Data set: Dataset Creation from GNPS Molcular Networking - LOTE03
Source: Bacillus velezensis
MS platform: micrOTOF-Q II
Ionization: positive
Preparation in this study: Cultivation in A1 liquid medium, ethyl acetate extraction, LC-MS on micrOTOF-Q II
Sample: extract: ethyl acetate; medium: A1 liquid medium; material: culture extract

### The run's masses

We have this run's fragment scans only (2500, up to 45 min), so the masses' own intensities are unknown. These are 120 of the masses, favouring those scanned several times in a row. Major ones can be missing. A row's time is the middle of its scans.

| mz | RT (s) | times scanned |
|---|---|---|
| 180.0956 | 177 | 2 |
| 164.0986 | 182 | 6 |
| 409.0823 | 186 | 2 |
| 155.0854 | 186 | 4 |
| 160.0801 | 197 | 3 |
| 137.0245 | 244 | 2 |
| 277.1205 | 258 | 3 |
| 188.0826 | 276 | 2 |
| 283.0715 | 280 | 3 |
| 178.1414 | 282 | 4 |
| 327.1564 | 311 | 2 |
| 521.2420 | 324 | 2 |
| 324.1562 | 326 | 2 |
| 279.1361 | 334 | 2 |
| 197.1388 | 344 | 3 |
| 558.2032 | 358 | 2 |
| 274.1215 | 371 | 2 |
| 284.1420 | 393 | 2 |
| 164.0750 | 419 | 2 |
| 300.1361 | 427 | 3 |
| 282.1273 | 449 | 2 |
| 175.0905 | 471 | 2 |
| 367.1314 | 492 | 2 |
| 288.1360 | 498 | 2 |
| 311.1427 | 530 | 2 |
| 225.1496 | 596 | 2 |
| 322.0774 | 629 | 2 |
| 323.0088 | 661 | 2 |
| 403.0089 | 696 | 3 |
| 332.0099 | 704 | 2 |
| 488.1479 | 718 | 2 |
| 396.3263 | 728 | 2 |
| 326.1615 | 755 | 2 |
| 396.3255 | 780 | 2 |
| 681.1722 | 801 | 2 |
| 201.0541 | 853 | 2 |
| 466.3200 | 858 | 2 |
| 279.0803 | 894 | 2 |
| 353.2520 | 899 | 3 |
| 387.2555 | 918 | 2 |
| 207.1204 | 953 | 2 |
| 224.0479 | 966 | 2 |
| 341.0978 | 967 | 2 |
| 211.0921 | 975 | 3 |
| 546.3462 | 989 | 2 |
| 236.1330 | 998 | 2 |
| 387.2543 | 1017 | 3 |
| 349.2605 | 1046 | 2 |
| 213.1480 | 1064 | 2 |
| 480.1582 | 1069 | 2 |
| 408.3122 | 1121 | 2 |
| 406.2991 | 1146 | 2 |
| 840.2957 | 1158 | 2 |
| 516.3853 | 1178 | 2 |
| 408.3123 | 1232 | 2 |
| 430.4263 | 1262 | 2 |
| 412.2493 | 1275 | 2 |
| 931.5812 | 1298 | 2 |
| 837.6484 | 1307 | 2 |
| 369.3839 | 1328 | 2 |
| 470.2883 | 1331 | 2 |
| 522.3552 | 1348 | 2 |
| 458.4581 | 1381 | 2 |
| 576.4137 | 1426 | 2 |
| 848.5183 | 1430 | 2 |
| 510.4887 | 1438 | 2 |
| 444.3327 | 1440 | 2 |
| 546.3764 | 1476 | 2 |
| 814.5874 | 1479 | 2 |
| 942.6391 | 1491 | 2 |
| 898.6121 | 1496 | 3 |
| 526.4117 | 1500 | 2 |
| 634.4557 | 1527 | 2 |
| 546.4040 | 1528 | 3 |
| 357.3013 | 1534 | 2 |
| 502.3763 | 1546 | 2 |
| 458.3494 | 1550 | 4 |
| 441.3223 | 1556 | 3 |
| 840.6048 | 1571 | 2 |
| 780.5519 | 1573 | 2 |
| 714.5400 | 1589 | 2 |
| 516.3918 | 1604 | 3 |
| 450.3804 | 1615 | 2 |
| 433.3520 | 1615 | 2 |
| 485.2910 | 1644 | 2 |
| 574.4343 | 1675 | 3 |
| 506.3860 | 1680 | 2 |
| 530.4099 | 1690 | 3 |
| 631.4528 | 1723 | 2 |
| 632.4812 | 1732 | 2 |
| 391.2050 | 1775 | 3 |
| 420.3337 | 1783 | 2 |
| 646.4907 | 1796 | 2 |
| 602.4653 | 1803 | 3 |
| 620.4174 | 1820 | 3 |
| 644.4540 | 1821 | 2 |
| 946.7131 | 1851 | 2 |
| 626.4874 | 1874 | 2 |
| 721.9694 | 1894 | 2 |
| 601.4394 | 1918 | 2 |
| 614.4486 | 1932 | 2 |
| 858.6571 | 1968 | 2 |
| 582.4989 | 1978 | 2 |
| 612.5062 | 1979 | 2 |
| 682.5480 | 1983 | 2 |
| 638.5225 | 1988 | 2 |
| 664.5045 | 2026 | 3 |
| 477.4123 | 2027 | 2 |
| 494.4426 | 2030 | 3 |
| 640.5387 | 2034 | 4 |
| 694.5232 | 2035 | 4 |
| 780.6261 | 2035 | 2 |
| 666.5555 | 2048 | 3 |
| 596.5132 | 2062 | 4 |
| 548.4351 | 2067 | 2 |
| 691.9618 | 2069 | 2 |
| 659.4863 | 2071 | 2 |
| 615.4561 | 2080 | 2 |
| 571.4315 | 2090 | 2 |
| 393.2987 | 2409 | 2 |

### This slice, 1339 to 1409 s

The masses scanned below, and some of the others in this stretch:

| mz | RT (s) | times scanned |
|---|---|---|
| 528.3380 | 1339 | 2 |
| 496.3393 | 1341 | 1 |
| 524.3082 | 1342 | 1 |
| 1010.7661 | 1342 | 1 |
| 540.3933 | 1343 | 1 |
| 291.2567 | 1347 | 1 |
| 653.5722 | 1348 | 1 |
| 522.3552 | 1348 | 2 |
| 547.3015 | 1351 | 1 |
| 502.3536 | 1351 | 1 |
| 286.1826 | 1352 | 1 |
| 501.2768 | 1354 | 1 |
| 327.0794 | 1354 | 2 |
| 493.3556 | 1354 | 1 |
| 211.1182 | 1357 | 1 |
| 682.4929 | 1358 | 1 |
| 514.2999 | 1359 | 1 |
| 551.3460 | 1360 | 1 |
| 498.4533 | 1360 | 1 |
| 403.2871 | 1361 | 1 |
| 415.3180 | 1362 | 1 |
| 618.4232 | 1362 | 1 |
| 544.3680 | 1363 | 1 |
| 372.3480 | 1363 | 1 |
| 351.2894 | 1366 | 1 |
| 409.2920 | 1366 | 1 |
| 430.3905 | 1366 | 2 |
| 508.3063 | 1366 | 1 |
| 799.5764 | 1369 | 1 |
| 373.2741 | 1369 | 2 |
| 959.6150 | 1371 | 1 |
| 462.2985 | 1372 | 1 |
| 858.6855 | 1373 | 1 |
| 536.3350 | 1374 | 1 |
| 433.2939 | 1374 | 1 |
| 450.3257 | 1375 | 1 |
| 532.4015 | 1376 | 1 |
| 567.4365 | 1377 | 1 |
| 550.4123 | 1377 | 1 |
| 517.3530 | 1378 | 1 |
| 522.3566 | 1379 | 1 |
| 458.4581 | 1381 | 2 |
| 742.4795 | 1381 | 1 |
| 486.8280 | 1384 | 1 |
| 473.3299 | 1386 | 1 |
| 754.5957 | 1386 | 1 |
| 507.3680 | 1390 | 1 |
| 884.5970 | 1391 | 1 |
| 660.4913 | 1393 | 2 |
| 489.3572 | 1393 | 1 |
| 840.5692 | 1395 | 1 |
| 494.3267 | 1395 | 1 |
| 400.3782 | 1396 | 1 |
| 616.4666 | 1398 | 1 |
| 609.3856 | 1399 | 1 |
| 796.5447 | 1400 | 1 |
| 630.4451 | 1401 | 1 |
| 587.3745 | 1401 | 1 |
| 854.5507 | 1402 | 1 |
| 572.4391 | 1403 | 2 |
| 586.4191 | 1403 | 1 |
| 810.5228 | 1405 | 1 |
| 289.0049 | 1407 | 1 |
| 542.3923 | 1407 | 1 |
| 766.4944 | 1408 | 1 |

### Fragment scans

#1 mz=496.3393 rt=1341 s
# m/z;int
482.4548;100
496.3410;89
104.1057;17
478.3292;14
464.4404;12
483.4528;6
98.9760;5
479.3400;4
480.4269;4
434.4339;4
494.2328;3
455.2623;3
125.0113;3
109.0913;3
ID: Ion formula probably C24H51NO7P+. A better scan would help confirm this.

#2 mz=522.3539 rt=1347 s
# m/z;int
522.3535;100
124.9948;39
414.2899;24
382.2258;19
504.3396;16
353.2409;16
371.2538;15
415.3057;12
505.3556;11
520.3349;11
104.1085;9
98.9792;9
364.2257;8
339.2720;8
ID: Ion formula probably C26H53NO7P+. A better scan would help confirm this.

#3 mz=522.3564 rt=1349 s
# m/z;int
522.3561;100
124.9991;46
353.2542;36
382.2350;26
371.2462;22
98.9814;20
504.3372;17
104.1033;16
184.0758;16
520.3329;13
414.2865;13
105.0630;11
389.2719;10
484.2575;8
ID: Ion formula probably C26H53NO7P+.

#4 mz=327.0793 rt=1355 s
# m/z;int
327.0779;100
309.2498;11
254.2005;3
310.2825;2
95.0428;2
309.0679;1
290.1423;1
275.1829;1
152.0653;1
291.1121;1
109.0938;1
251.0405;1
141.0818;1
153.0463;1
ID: Mass differences fit H2O to 309.0679.

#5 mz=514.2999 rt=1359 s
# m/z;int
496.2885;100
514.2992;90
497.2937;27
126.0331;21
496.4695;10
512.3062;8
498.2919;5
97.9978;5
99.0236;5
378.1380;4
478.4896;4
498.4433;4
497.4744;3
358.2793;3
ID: Ranked ion formulas (unconfirmed): C24H45NNaO9+ 0.45; C21H44N3O11+ 0.14. Mass differences fit H2O to 496.2885.

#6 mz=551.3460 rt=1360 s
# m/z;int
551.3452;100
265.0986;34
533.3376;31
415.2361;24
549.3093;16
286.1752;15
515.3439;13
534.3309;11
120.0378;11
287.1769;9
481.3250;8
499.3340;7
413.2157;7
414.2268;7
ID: Ranked ion formulas (unconfirmed): C28H47N4O7+ 0.17.

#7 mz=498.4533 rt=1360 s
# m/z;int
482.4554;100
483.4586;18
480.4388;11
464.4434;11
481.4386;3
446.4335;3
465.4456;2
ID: Ion formula probably C30H60NO4+.

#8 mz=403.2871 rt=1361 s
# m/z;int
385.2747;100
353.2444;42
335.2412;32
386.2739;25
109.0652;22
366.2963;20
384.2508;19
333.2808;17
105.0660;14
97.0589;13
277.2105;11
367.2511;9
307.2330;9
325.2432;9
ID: Likely formula C25H38O4 ([M+H]+, ion C25H39O4+).

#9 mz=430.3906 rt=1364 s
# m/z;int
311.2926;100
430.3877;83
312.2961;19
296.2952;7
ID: Tentatively bis(2-hydroxyethyl)-methyl-(2-octadecanoyloxyethyl)azanium, CCCCCCCCCCCCCCCCCC(=O)OCC[N+](C)(CCO)CCO or a related isomer (C25H52NO4, [M]+).
Peak assignments:
  430.3877: precursor
  311.2926: C20H39O2+
  296.2952: C19H38NO+

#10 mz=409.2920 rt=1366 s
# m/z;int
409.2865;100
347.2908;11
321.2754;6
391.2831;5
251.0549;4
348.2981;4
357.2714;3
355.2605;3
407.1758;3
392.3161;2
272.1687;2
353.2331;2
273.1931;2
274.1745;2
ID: Ranked ion formulas (unconfirmed): C19H41N2O7+ 0.16. Mass differences fit 3 H2O to 355.2605.

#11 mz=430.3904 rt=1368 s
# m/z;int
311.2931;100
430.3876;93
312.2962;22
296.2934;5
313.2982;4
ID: Tentatively bis(2-hydroxyethyl)-methyl-(2-octadecanoyloxyethyl)azanium, CCCCCCCCCCCCCCCCCC(=O)OCC[N+](C)(CCO)CCO or a related isomer (C25H52NO4, [M]+).
Peak assignments:
  430.3876: precursor
  311.2931: C20H39O2+
  296.2934: C19H38NO+

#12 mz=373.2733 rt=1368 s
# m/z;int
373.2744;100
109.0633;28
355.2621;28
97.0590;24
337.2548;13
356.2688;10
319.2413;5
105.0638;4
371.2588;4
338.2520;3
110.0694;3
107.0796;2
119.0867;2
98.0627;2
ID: Ion formula probably C24H37O3+.

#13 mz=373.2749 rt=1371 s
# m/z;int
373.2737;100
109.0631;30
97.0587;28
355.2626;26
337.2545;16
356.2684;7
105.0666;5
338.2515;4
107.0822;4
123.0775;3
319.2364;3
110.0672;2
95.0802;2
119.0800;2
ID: Likely formula C24H36O3 ([M+H]+, ion C24H37O3+).

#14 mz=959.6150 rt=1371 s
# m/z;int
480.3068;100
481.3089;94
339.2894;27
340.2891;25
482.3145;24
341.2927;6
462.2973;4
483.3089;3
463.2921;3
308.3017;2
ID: Composition C46H93N2O14P2+; not identified further. Class: Glycerophospholipids.
Peak assignments:
  339.2894: C21H39O3+

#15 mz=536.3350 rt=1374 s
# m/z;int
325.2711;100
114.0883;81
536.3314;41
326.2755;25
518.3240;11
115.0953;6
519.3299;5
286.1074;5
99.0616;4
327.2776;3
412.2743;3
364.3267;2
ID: Ion formula probably C26H51NO8P+.

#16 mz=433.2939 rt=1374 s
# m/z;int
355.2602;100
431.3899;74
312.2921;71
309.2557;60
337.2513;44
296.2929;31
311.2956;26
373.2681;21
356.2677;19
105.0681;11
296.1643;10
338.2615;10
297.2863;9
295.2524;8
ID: Ion formula probably C26H41O5+. A better scan would help confirm this.

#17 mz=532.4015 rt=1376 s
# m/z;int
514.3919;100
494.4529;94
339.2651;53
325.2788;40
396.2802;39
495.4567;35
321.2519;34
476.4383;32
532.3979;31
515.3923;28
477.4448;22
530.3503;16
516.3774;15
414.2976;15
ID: Ion formula probably C32H54NO5+.

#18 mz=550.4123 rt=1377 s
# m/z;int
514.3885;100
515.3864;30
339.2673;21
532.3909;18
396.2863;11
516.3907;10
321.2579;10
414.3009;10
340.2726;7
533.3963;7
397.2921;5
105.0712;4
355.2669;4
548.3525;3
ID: Likely formula C32H55NO6 ([M+H]+, ion C32H56NO6+). Class: Steroids and steroid derivatives.
Peak assignments:
  514.3885: C32H52NO4+
  396.2863: C23H40O5+•
  105.0712: C8H9+

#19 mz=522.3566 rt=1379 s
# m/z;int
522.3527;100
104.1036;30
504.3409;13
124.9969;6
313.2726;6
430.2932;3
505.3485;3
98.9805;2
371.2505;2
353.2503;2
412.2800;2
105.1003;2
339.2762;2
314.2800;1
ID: Composition C26H53NO7P+; not identified further.

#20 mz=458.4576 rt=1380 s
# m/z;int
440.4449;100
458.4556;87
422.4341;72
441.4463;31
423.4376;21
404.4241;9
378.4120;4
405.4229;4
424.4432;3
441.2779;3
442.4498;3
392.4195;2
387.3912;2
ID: Mass differences fit H2O to 440.4449, 2 H2O to 422.4341.

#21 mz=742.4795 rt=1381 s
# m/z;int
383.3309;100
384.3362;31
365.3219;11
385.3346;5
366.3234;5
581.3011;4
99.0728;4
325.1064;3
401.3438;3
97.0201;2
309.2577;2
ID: Likely formula C39H64O12 ([M+NH4]+, ion C39H68NO12+). Class: Steroids and steroid derivatives.
Peak assignments:
  383.3309: C27H43O+
  365.3219: C27H41+
Ranked candidates for C39H64O12 [M+NH4]+:
  1-Hydroxyvitamin D3 cellobioside, C=C1C(=CC=C2CCCC3(C)C2CCC3C(C)CCCC(C)C)CC(OC2OC(CO)C(OC3OC(CO)C(O)C(O)C3O)C(O)C2O)CC1O (0.24)
  not listed (0.76)

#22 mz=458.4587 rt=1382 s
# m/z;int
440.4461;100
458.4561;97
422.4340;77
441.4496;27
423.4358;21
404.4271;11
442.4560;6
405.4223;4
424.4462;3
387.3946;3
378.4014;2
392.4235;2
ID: Ranked ion formulas (unconfirmed): C28H60NO3+ 0.94. The first would be C28H59NO3 as [M+H]+. Under C28H60NO3+: assigned ions: 440.4461 C28H58NO2+, 422.4340 C28H56NO+, 404.4271 C28H54N+. Mass differences fit H2O to 440.4461, 2 H2O to 422.4340, 3 H2O to 404.4271.

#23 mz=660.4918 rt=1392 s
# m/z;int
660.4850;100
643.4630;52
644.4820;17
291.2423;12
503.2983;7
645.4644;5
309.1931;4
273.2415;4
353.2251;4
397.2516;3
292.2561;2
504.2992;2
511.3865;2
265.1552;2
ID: Ion formula probably C32H70NO12+. Class: Organooxygen compounds. A better scan would help confirm this.
Peak assignments:
  660.4850: precursor
  643.4630: C32H67O12+
  511.3865: C26H55O9+
  309.1931: C14H29O7+
  273.2415: C16H33O3+

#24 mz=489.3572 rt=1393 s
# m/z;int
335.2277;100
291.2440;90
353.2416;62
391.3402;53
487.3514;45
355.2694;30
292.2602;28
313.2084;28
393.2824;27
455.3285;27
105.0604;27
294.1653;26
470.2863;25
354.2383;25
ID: Unknown.

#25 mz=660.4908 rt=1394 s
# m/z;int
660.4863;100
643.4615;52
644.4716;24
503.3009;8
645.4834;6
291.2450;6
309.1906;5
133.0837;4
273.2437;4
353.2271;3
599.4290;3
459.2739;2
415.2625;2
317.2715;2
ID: Tentatively CCCCCCCCCCOCCOCCOCCOCCOCCOCCOCCOCCOCCOCCOCCO or a related isomer (C32H66O12, [M+NH4]+). Class: Organooxygen compounds. A better scan would help confirm this.
Peak assignments:
  660.4863: precursor
  643.4615: C32H67O12+
  309.1906: C14H29O7+
  273.2437: C16H33O3+

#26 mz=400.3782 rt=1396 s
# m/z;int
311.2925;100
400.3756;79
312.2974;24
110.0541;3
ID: Ranked ion formulas (unconfirmed): C24H50NO3+ 0.38.

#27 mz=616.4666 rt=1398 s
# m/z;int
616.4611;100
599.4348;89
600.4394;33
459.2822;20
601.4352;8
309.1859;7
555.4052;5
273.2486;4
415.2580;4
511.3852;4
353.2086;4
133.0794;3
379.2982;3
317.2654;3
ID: Likely formula C30H62O11 ([M+NH4]+, ion C30H66NO11+). Class: Organooxygen compounds. A better scan would help confirm this.
Peak assignments:
  616.4611: precursor
  599.4348: C30H63O11+
  511.3852: C26H55O9+
  459.2822: C20H43O11+
  309.1859: C21H25O2+
Ranked candidates for C30H62O11 [M+NH4]+:
  CCCCCCCCCCOCCOCCOCCOCCOCCOCCOCCOCCOCCOCCO (0.47)
  not listed (0.53)

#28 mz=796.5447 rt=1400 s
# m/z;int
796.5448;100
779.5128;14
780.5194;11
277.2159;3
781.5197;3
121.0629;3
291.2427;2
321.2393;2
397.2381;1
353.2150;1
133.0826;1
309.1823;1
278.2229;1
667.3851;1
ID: Ion formula probably C40H78NO14+. The call may need more than this one scan.
Peak assignments:
  796.5448: precursor
  779.5128: C40H75O14+
  397.2381: C25H33O4+
  277.2159: C18H29O2+
Ranked candidates for C40H74O14 [M+NH4]+:
  Triton X-100.13, CC(C)(C)CC(C)(C)c1ccc(OCCOCCOCCOCCOCCOCCOCCOCCOCCOCCOCCOCCOCCO)cc1 (0.20)
  CCCCCCCCc1ccc(OCCOCCOCCOCCOCCOCCOCCOCCOCCOCCOCCOCCOCCO)cc1 (0.08)
  not listed (0.72)

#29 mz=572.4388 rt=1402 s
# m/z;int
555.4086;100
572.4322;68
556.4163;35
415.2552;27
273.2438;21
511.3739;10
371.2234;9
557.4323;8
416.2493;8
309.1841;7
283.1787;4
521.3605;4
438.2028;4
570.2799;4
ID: Mass differences fit NH3 to 555.4086.

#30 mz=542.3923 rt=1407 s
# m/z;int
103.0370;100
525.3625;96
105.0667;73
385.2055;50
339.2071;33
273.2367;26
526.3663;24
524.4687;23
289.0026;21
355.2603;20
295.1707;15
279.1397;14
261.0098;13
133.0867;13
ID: Mass differences fit NH3 to 525.3625. Low-mass fragments fit 133.0867 C6H13O3+.

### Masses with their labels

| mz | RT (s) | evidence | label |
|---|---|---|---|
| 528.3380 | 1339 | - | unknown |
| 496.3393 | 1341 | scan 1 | tentatively C24H51NO7P+ |
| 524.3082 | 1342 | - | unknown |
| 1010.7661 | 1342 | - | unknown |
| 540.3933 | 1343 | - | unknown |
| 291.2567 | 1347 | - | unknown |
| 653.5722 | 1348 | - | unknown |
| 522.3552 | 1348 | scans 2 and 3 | tentatively C26H53NO7P+ |
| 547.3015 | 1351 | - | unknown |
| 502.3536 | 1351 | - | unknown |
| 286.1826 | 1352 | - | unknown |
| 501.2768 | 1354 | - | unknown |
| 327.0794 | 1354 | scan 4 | unknown |
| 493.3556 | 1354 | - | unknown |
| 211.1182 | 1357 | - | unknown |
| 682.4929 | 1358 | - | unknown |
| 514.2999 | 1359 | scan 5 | unknown |
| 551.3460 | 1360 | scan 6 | unknown |
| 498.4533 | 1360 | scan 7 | tentatively C30H60NO4+ |
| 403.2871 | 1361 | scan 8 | probably C25H38O4 [M+H]+ |
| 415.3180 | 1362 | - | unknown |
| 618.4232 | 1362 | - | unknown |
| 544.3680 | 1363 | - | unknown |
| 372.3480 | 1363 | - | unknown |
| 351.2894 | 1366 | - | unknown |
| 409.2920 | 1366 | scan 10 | unknown |
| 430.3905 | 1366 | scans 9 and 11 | tentatively bis(2-hydroxyethyl)-methyl-(2-octadecanoyloxyethyl)azanium or an isomer, C25H52NO4 [M]+, usually a lab contaminant |
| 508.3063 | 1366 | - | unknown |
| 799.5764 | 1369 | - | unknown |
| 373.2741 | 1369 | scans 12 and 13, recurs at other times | probably C24H36O3 [M+H]+ (perhaps background, or a peak's tail) |
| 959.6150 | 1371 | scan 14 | C46H93N2O14P2+ |
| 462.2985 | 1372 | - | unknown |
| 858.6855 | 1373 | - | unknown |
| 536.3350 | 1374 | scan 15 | tentatively C26H51NO8P+ |
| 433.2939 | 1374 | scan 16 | tentatively C26H41O5+ |
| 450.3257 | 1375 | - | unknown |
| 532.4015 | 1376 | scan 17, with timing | probably [M+H-H2O]+ of the molecule that gives 550.4123 (C32H55NO6) |
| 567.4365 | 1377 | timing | probably [M+NH4]+ of the molecule that gives 550.4123 (C32H55NO6) |
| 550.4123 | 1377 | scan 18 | probably C32H55NO6 [M+H]+ |
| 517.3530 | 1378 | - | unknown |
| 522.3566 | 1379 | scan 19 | probably C26H53NO7P+ |
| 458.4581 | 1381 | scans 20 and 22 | unknown |
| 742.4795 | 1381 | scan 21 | probably C39H64O12 [M+NH4]+ |
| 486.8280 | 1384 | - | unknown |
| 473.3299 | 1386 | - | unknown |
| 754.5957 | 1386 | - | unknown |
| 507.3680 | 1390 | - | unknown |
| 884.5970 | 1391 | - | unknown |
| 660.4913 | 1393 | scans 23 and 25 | tentatively CCCCCCCCCCOCCOCCOCCOCCOCCOCCOCCOCCOCCOCCOCCO or an isomer, C32H66O12 [M+NH4]+, usually a lab contaminant |
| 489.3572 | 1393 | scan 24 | unknown |
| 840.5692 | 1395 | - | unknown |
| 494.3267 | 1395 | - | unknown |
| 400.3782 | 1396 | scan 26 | unknown |
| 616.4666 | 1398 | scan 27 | probably C30H62O11 [M+NH4]+ |
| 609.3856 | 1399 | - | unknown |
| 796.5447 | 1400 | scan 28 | tentatively C40H78NO14+ |
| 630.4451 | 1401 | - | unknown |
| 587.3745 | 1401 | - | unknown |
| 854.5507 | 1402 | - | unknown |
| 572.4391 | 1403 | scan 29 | unknown |
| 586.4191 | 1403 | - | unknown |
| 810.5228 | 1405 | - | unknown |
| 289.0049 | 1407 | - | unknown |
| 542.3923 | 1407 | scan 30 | unknown |
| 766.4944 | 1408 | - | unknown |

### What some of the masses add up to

- At 1377 s, 3 masses probably come from one molecule, C32H55NO6: 550.4123 [M+H]+, 567.4365 [M+NH4]+ and 532.4015 [M+H-H2O]+.